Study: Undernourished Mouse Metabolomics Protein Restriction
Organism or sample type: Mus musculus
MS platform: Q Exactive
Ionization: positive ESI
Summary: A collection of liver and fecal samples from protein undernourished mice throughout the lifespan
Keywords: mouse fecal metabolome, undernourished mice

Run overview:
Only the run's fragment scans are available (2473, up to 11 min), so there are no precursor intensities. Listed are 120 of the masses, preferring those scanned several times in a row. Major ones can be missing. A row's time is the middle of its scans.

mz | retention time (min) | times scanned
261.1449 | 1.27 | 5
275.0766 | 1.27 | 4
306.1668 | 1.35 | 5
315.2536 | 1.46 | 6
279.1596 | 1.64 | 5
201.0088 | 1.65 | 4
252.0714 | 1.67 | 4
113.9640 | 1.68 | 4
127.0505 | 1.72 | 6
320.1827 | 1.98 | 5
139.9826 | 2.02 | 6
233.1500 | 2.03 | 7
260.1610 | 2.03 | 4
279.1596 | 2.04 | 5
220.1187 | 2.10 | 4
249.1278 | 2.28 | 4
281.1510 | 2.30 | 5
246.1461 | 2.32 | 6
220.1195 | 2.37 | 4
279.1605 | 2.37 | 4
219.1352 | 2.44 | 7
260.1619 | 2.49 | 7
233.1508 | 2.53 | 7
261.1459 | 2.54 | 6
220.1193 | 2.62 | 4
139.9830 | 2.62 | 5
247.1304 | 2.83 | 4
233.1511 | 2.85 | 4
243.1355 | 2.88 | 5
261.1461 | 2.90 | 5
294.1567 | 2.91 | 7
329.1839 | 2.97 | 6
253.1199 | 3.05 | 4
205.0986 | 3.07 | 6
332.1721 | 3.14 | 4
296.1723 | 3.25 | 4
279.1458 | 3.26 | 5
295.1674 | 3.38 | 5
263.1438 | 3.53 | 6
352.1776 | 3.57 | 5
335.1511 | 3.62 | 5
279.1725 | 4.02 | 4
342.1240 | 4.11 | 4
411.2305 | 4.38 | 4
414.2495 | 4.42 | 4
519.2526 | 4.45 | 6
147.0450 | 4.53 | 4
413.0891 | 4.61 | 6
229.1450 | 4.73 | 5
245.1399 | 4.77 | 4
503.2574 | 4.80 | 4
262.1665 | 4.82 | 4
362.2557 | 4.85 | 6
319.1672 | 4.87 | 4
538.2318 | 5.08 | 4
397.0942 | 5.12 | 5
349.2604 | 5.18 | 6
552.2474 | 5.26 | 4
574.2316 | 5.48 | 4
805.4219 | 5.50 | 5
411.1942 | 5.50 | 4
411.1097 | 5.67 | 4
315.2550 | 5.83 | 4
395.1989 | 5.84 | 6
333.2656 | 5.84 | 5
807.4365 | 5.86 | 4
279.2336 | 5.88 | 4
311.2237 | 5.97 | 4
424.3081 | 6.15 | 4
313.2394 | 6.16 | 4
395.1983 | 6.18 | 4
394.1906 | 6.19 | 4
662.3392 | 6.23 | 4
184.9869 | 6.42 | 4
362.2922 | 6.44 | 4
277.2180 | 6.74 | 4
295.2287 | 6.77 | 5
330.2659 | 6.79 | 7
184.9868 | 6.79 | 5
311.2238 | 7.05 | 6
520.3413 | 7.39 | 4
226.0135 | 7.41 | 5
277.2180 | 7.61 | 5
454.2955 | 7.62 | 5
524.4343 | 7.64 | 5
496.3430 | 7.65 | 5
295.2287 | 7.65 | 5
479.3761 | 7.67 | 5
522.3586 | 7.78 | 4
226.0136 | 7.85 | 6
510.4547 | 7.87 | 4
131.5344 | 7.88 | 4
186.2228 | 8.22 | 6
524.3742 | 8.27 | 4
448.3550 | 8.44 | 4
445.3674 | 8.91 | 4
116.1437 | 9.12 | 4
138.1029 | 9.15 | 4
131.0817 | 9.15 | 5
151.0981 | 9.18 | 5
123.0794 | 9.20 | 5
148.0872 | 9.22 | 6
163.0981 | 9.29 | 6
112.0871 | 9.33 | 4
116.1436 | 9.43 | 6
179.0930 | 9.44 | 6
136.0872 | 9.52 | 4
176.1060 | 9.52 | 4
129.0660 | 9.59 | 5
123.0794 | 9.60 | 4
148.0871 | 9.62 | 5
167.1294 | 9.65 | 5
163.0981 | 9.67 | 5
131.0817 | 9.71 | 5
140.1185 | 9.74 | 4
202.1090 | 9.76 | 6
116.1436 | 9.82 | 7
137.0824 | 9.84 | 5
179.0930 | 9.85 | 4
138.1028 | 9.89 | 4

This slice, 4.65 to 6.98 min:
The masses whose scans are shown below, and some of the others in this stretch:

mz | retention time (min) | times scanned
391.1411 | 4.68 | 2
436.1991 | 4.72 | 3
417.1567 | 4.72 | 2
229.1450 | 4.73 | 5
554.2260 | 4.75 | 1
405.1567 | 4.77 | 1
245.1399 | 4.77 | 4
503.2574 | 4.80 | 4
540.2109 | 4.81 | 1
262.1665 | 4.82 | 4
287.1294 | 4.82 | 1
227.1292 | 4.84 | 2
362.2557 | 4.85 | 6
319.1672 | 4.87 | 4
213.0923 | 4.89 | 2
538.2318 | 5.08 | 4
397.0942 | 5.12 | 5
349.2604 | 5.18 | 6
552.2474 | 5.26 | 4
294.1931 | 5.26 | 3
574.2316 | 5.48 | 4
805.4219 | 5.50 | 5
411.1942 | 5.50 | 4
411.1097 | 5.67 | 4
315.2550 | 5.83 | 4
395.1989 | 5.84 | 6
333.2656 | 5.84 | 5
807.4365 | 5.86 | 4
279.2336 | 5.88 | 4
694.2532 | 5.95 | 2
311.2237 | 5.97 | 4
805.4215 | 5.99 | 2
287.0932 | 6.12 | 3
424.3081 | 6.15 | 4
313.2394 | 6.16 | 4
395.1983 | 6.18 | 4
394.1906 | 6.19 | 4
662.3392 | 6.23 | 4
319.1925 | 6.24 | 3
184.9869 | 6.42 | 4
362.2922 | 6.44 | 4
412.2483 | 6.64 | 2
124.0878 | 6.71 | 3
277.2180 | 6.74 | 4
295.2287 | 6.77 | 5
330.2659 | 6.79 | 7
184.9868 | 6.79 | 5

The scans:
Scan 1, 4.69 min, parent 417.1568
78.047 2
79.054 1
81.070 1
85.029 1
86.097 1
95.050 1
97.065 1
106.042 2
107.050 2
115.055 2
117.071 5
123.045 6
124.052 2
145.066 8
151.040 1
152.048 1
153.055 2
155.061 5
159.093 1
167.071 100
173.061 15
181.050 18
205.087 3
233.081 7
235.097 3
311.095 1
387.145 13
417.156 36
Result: Ion formula C22H25O8+; adduct and structure open.
Peaks: 117.071 C9H9+ | 123.045 C7H7O2+ | 145.066 C10H9O+ | 167.071 C9H11O3+ | 173.061 C11H9O2+ | 181.050 C9H9O4+ | 233.081 C13H13O4+ | 387.145 C21H23O7+ | 417.156 C22H25O8+ (precursor)

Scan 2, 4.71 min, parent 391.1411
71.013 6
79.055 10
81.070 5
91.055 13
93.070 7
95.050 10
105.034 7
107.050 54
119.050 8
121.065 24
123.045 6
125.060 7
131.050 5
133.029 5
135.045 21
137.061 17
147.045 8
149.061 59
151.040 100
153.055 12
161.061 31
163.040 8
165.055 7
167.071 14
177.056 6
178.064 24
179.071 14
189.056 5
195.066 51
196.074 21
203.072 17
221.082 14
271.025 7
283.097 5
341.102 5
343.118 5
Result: Ion formula C20H23O8+; adduct and structure open.
Peaks: 71.013 C3H3O2+ | 79.055 C6H7+ | 81.070 C6H9+ | 91.055 C7H7+ | 93.070 C7H9+ | 95.050 C6H7O+ | 105.034 C7H5O+ | 107.050 C7H7O+ | 119.050 C8H7O+ | 121.065 C8H9O+ | 123.045 C7H7O2+ | 125.060 C7H9O2+ | 131.050 C9H7O+ | 133.029 C8H5O2+ | 135.045 C8H7O2+ | 137.061 C8H9O2+ | 147.045 C9H7O2+ | 149.061 C9H9O2+ | 151.040 C8H7O3+ | 153.055 C8H9O3+ | 161.061 C10H9O2+ | 163.040 C9H7O3+ | 165.055 C9H9O3+ | 167.071 C9H11O3+ | 177.056 C10H9O3+ | 178.064 C10H10O3+• | 179.071 C10H11O3+ | 189.056 C11H9O3+ | 195.066 C10H11O4+ | 196.074 C10H12O4+• | 203.072 C12H11O3+ | 221.082 C12H13O4+ | 283.097 C17H15O4+ | 343.118 C19H19O6+

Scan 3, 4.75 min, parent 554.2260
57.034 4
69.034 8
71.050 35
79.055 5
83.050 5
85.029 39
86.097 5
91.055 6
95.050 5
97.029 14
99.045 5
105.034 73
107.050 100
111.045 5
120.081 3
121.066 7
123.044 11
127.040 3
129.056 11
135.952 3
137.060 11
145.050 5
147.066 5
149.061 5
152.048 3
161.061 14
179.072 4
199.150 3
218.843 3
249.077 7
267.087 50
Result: Ion C26H36NO12+, likely [M+NH4]+ of C26H32O12; structure open.
Peaks: 69.034 C4H5O+ | 71.050 C4H7O+ | 79.055 C6H7+ | 83.050 C5H7O+ | 85.029 C4H5O2+ | 91.055 C7H7+ | 95.050 C6H7O+ | 97.029 C5H5O2+ | 99.045 C5H7O2+ | 105.034 C7H5O+ | 107.050 C7H7O+ | 111.045 C6H7O2+ | 121.066 C8H9O+ | 123.044 C7H7O2+ | 129.056 C6H9O3+ | 137.060 C8H9O2+ | 145.050 C6H9O4+ | 147.066 C6H11O4+ | 149.061 C9H9O2+ | 161.061 C10H9O2+ | 249.077 C13H13O5+ | 267.087 C13H15O6+

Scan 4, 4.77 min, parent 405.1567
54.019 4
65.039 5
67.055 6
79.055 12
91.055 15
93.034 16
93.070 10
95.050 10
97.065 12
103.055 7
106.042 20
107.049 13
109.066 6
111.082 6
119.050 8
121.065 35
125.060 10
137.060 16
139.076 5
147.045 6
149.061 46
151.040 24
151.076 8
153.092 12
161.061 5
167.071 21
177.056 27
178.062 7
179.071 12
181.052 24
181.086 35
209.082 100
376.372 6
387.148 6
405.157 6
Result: Ion C21H25O8+, likely [M+H]+ of C21H24O8; structure open.
Peaks: 65.039 C5H5+ | 67.055 C5H7+ | 79.055 C6H7+ | 91.055 C7H7+ | 93.034 C6H5O+ | 93.070 C7H9+ | 95.050 C6H7O+ | 97.065 C6H9O+ | 103.055 C8H7+ | 106.042 C7H6O+• | 107.049 C7H7O+ | 109.066 C7H9O+ | 111.082 C7H11O+ | 119.050 C8H7O+ | 121.065 C8H9O+ | 125.060 C7H9O2+ | 137.060 C8H9O2+ | 139.076 C8H11O2+ | 147.045 C9H7O2+ | 149.061 C9H9O2+ | 151.040 C8H7O3+ | 151.076 C9H11O2+ | 153.092 C9H13O2+ | 161.061 C10H9O2+ | 167.071 C9H11O3+ | 177.056 C10H9O3+ | 179.071 C10H11O3+ | 181.086 C10H13O3+ | 209.082 C11H13O4+ | 405.157 C21H25O8+ (precursor)
Candidates for C21H24O8 [M+H]+, with the chance of each: Mallotophenone, COc1c(C)c(O)c(C(C)=O)c(O)c1Cc1c(O)c(C(C)=O)c(O)c(C)c1OC: 35% | not listed: 65%

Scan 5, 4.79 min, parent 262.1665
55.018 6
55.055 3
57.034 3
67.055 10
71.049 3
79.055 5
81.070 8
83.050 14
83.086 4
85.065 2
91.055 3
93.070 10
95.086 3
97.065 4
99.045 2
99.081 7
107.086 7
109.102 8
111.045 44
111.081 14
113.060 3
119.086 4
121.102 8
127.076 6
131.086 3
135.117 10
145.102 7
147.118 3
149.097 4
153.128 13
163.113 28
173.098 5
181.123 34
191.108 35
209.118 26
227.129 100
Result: [M+NH4]+ of C12H20O5. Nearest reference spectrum 4-Oxododecanedioic acid, O=C(O)CCCCCCCC(=O)CCC(=O)O; the fit is partial, so an isomer is as likely. In shorthand, FA 12:2;O3.
Peaks: 71.049 C4H7O+ | 79.055 C6H7+ | 83.050 C5H7O+ | 83.086 C6H11+ | 91.055 C7H7+ | 93.070 C7H9+ | 95.086 C7H11+ | 97.065 C6H9O+ | 99.045 C5H7O2+ | 107.086 C8H11+ | 109.102 C8H13+ | 111.045 C6H7O2+ | 111.081 C7H11O+ | 119.086 C9H11+ | 121.102 C9H13+ | 135.117 C10H15+ | 145.102 C11H13+ | 147.118 C11H15+ | 149.097 C10H13O+ | 153.128 C10H17O+ | 163.113 C11H15O+ | 173.098 C12H13O+ | 181.123 C11H17O2+ | 191.108 C12H15O2+ | 209.118 C12H17O3+ | 227.129 C12H19O4+

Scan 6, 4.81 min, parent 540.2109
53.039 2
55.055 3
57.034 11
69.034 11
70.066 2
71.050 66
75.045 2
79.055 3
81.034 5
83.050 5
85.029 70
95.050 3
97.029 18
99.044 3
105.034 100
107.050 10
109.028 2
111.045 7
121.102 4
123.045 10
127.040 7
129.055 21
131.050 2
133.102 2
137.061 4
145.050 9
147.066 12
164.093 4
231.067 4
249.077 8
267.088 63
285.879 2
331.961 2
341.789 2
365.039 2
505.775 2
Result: Ion C25H34NO12+, likely [M+NH4]+ of C25H30O12; structure open.
Peaks: 57.034 C3H5O+ | 69.034 C4H5O+ | 71.050 C4H7O+ | 81.034 C5H5O+ | 83.050 C5H7O+ | 85.029 C4H5O2+ | 97.029 C5H5O2+ | 105.034 C7H5O+ | 107.050 C7H7O+ | 111.045 C6H7O2+ | 123.045 C7H7O2+ | 127.040 C6H7O3+ | 129.055 C6H9O3+ | 137.061 C8H9O2+ | 145.050 C6H9O4+ | 147.066 C6H11O4+ | 249.077 C13H13O5+ | 267.088 C13H15O6+

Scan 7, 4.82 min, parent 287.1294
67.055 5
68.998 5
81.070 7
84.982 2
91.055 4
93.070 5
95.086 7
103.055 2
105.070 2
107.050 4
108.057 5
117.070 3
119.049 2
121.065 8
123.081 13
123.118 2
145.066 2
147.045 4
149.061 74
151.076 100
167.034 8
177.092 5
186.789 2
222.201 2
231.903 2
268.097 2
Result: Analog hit: 4-Methoxy-3-[(4-methoxyphenoxy)methyl]benzaldehyde | COc1ccc(OCc2cc(C=O)ccc2OC)cc1 | [M+H]+ | delta +14.0157 | +CH2. So [M+H]+ of C17H18O4. Treat the relationship as a lead only.
Peaks: 91.055 C7H7+ | 93.070 C7H9+ | 105.070 C8H9+ | 107.050 C7H7O+ | 119.049 C8H7O+ | 121.065 C8H9O+ | 123.081 C8H11O+ | 149.061 C9H9O2+ | 151.076 C9H11O2+

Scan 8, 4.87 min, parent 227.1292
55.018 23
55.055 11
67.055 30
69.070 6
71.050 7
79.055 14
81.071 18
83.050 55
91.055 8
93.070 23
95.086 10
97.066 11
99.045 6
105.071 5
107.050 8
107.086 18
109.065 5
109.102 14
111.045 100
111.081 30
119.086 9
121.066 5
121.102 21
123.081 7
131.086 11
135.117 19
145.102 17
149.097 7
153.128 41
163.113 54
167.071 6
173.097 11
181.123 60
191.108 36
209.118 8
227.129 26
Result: Comes out with scan 5, and the two masses fit one molecule, C12H20O5, as [M+NH4]+ there and [M+H-H2O]+ here. So this ion is probably C12H19O4+.
Peaks: 55.018 C3H3O+ | 55.055 C4H7+ | 67.055 C5H7+ | 69.070 C5H9+ | 71.050 C4H7O+ | 79.055 C6H7+ | 81.071 C6H9+ | 83.050 C5H7O+ | 91.055 C7H7+ | 93.070 C7H9+ | 95.086 C7H11+ | 97.066 C6H9O+ | 99.045 C5H7O2+ | 105.071 C8H9+ | 107.050 C7H7O+ | 107.086 C8H11+ | 109.065 C7H9O+ | 109.102 C8H13+ | 111.045 C6H7O2+ | 111.081 C7H11O+ | 119.086 C9H11+ | 121.066 C8H9O+ | 121.102 C9H13+ | 123.081 C8H11O+ | 131.086 C10H11+ | 135.117 C10H15+ | 145.102 C11H13+ | 149.097 C10H13O+ | 153.128 C10H17O+ | 163.113 C11H15O+ | 167.071 C9H11O3+ | 173.097 C12H13O+ | 181.123 C11H17O2+ | 191.108 C12H15O2+ | 209.118 C12H17O3+ | 227.129 C12H19O4+ (precursor)

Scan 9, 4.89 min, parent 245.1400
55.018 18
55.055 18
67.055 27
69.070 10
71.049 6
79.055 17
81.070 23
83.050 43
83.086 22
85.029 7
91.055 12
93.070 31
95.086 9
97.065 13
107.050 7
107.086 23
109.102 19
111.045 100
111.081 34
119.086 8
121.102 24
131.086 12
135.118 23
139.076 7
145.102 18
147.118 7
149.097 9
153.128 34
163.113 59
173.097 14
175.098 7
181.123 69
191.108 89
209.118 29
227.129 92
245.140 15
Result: Appears at about the same time as scan 5, and together they fit one molecule, C12H20O5, as [M+NH4]+ there and [M+H]+ here. The ion is then C12H21O5+.
Peaks: 55.018 C3H3O+ | 55.055 C4H7+ | 67.055 C5H7+ | 69.070 C5H9+ | 71.049 C4H7O+ | 79.055 C6H7+ | 81.070 C6H9+ | 83.050 C5H7O+ | 83.086 C6H11+ | 85.029 C4H5O2+ | 91.055 C7H7+ | 93.070 C7H9+ | 95.086 C7H11+ | 97.065 C6H9O+ | 107.050 C7H7O+ | 107.086 C8H11+ | 109.102 C8H13+ | 111.045 C6H7O2+ | 111.081 C7H11O+ | 119.086 C9H11+ | 121.102 C9H13+ | 131.086 C10H11+ | 135.118 C10H15+ | 139.076 C8H11O2+ | 145.102 C11H13+ | 147.118 C11H15+ | 149.097 C10H13O+ | 153.128 C10H17O+ | 163.113 C11H15O+ | 173.097 C12H13O+ | 175.098 C8H15O4+ | 181.123 C11H17O2+ | 191.108 C12H15O2+ | 209.118 C12H17O3+ | 227.129 C12H19O4+ | 245.140 C12H21O5+ (precursor)
Candidates for C12H20O5 [M+H]+, with the chance of each: 4-Oxododecanedioic acid, O=C(O)CCCCCCCC(=O)CCC(=O)O: 18% | not listed: 82%

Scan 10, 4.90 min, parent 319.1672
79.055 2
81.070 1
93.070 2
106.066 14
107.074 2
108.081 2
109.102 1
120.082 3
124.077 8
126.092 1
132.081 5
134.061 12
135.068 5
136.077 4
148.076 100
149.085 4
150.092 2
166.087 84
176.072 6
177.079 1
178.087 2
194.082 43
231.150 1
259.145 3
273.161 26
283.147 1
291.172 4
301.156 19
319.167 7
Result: Ion C17H23N2O4+, likely [M+H]+ of C17H22N2O4; structure open.
Peaks: 106.066 C7H8N+ | 124.077 C7H10NO+ | 132.081 C9H10N+ | 134.061 C8H8NO+ | 148.076 C9H10NO+ | 166.087 C9H12NO2+ | 176.072 C10H10NO2+ | 194.082 C10H12NO3+ | 273.161 C16H21N2O2+ | 291.172 C16H23N2O3+ | 301.156 C17H21N2O3+ | 319.167 C17H23N2O4+ (precursor)

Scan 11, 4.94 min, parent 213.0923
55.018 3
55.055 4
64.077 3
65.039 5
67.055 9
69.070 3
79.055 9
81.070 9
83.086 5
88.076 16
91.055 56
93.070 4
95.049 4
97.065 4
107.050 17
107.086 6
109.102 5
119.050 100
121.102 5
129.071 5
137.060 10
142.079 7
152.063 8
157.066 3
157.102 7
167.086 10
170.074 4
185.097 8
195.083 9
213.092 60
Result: Ion formula C14H13O2+; adduct and structure open.
Peaks: 55.055 C4H7+ | 65.039 C5H5+ | 67.055 C5H7+ | 79.055 C6H7+ | 81.070 C6H9+ | 91.055 C7H7+ | 93.070 C7H9+ | 95.049 C6H7O+ | 107.050 C7H7O+ | 119.050 C8H7O+ | 129.071 C10H9+ | 137.060 C8H9O2+ | 157.102 C12H13+ | 167.086 C13H11+ | 185.097 C13H13O+ | 213.092 C14H13O2+ (precursor)

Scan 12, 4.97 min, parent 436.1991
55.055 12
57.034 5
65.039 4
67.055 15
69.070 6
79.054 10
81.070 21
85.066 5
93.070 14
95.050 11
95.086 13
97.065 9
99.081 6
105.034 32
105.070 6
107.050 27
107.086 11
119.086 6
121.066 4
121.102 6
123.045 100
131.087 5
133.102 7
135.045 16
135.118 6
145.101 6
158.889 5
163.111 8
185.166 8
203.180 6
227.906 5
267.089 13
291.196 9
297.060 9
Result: Ion formula C22H30NO8+; adduct and structure open.
Peaks: 55.055 C4H7+ | 57.034 C3H5O+ | 65.039 C5H5+ | 67.055 C5H7+ | 69.070 C5H9+ | 79.054 C6H7+ | 81.070 C6H9+ | 85.066 C5H9O+ | 93.070 C7H9+ | 95.050 C6H7O+ | 95.086 C7H11+ | 97.065 C6H9O+ | 99.081 C6H11O+ | 105.034 C7H5O+ | 105.070 C8H9+ | 107.050 C7H7O+ | 107.086 C8H11+ | 119.086 C9H11+ | 121.066 C8H9O+ | 121.102 C9H13+ | 123.045 C7H7O2+ | 131.087 C10H11+ | 133.102 C10H13+ | 135.045 C8H7O2+ | 135.118 C10H15+ | 145.101 C11H13+ | 203.180 C15H23+ | 291.196 C18H27O3+
Candidates for C22H26O8 [M+NH4]+, with the chance of each: syringaresinol, COc1cc(C2OCC3C(c4cc(OC)c(O)c(OC)c4)OCC23)cc(OC)c1O: 14% | not listed: 86%

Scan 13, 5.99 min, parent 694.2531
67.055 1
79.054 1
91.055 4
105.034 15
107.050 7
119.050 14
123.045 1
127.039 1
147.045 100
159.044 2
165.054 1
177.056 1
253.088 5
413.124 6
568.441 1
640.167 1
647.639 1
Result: Low-mass fragments fit 107.050 C7H7O+. Tentative formulas, best first: C36H40NO13+, score 0.49. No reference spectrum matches.

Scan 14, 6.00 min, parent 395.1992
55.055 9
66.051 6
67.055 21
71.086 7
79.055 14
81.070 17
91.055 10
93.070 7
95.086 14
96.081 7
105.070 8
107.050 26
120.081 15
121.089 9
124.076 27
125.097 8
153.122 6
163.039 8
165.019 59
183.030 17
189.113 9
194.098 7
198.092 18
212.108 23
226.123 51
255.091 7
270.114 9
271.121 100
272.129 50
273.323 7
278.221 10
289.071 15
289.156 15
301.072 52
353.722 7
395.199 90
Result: Ion C23H27N2O4+, likely [M+H]+ of C23H26N2O4; structure open. A better scan would help confirm this.
Peaks: 55.055 C4H7+ | 67.055 C5H7+ | 71.086 C5H11+ | 79.055 C6H7+ | 81.070 C6H9+ | 91.055 C7H7+ | 93.070 C7H9+ | 95.086 C7H11+ | 96.081 C6H10N+ | 105.070 C8H9+ | 107.050 C7H7O+ | 120.081 C8H10N+ | 124.076 C7H10NO+ | 125.097 C8H13O+ | 163.039 C9H7O3+ | 165.019 C8H5O4+ | 189.113 C9H17O4+ | 194.098 C14H12N+ | 198.092 C13H12NO+ | 212.108 C14H14NO+ | 226.123 C15H16NO+ | 270.114 C16H16NO3+ | 271.121 C16H17NO3+• | 272.129 C16H18NO3+ | 289.156 C16H21N2O3+ | 395.199 C23H27N2O4+ (precursor)

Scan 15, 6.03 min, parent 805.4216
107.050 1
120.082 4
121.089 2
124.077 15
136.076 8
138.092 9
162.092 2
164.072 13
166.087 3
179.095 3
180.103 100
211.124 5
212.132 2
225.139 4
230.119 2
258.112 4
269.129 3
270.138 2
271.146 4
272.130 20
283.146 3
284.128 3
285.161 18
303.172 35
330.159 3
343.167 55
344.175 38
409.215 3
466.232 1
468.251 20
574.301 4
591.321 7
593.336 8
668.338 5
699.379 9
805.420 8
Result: Low-mass fragments fit 138.092 C8H12NO+, 136.076 C8H10NO+, 124.077 C7H10NO+. No confident formula. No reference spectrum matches.

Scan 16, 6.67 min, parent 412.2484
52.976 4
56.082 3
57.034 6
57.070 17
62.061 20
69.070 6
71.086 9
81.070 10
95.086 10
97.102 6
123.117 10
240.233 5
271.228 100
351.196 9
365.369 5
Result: [M+H]+ of LPE 13:0, C18H38NO7P (rule-based lipid annotation). Branching and the place of the chain on the backbone are not determined.
Peaks: 57.034 C3H5O+ | 57.070 C4H9+ | 62.061 C2H8NO+ | 69.070 C5H9+ | 71.086 C5H11+ | 81.070 C6H9+ | 95.086 C7H11+ | 97.102 C7H13+ | 123.117 C9H15+ | 240.233 C15H30NO+ | 271.228 C16H31O3+ | 351.196 C16H32O6P+

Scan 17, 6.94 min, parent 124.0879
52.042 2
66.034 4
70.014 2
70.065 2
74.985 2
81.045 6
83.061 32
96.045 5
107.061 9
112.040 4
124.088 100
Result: Ion formula C6H10N3+; adduct and structure open.
Peaks: 66.034 C4H4N+ | 70.065 C4H8N+ | 81.045 C4H5N2+ | 83.061 C4H7N2+ | 107.061 C6H7N2+ | 124.088 C6H10N3+ (precursor)

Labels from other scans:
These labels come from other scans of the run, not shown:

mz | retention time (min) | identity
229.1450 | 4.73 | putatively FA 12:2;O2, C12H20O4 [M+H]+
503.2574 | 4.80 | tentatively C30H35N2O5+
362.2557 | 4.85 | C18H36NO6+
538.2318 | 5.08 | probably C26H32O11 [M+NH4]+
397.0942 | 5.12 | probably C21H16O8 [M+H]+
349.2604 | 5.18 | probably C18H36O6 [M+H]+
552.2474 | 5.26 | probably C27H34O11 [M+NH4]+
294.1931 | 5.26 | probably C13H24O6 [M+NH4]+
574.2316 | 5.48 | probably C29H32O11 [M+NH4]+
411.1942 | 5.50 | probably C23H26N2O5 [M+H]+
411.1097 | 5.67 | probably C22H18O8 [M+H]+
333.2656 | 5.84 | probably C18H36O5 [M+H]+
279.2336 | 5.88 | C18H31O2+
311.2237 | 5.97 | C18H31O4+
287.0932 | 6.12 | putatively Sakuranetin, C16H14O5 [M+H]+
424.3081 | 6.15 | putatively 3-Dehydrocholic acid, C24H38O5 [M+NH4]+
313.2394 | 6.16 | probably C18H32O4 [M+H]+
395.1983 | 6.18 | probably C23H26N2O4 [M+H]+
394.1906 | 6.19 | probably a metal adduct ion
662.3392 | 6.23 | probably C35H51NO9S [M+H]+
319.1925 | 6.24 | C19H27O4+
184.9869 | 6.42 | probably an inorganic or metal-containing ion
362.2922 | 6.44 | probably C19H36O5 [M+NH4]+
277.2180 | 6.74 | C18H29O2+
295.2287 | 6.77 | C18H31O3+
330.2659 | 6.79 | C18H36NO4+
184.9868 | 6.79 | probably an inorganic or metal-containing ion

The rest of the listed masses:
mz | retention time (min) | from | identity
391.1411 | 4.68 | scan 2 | C20H23O8+
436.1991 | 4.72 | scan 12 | C22H30NO8+
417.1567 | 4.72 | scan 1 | C22H25O8+
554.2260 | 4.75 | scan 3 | probably C26H32O12 [M+NH4]+
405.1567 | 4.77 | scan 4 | probably C21H24O8 [M+H]+
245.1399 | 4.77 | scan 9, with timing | probably [M+H]+ of the molecule that gives 262.1665 (tentatively 4-Oxododecanedioic acid or an isomer)
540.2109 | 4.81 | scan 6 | probably C25H30O12 [M+NH4]+
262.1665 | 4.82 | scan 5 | tentatively 4-Oxododecanedioic acid or an isomer, C12H20O5 [M+NH4]+
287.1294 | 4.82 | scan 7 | probably C17H18O4 [M+H]+
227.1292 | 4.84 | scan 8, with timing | probably [M+H-H2O]+ of the molecule that gives 262.1665 (tentatively 4-Oxododecanedioic acid or an isomer)
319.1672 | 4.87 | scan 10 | probably C17H22N2O4 [M+H]+
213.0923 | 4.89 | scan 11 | C14H13O2+
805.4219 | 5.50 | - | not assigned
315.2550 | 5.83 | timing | probably [M+H-H2O]+ of the molecule that gives 333.2656 (C18H36O5)
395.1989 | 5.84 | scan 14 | probably C23H26N2O4 [M+H]+
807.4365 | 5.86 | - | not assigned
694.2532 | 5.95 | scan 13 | not assigned
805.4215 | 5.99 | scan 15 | not assigned
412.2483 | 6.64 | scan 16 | LPE 13:0, C18H38NO7P [M+H]+
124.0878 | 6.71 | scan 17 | C6H10N3+

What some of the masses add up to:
- At 4.82 min, 3 masses probably come from one molecule, tentatively 4-Oxododecanedioic acid or an isomer (C12H20O5): 262.1665 [M+NH4]+, 245.1399 [M+H]+ and 227.1292 [M+H-H2O]+.
- At 5.84 min, 2 masses probably come from one molecule, C18H36O5: 333.2656 [M+H]+ and 315.2550 [M+H-H2O]+.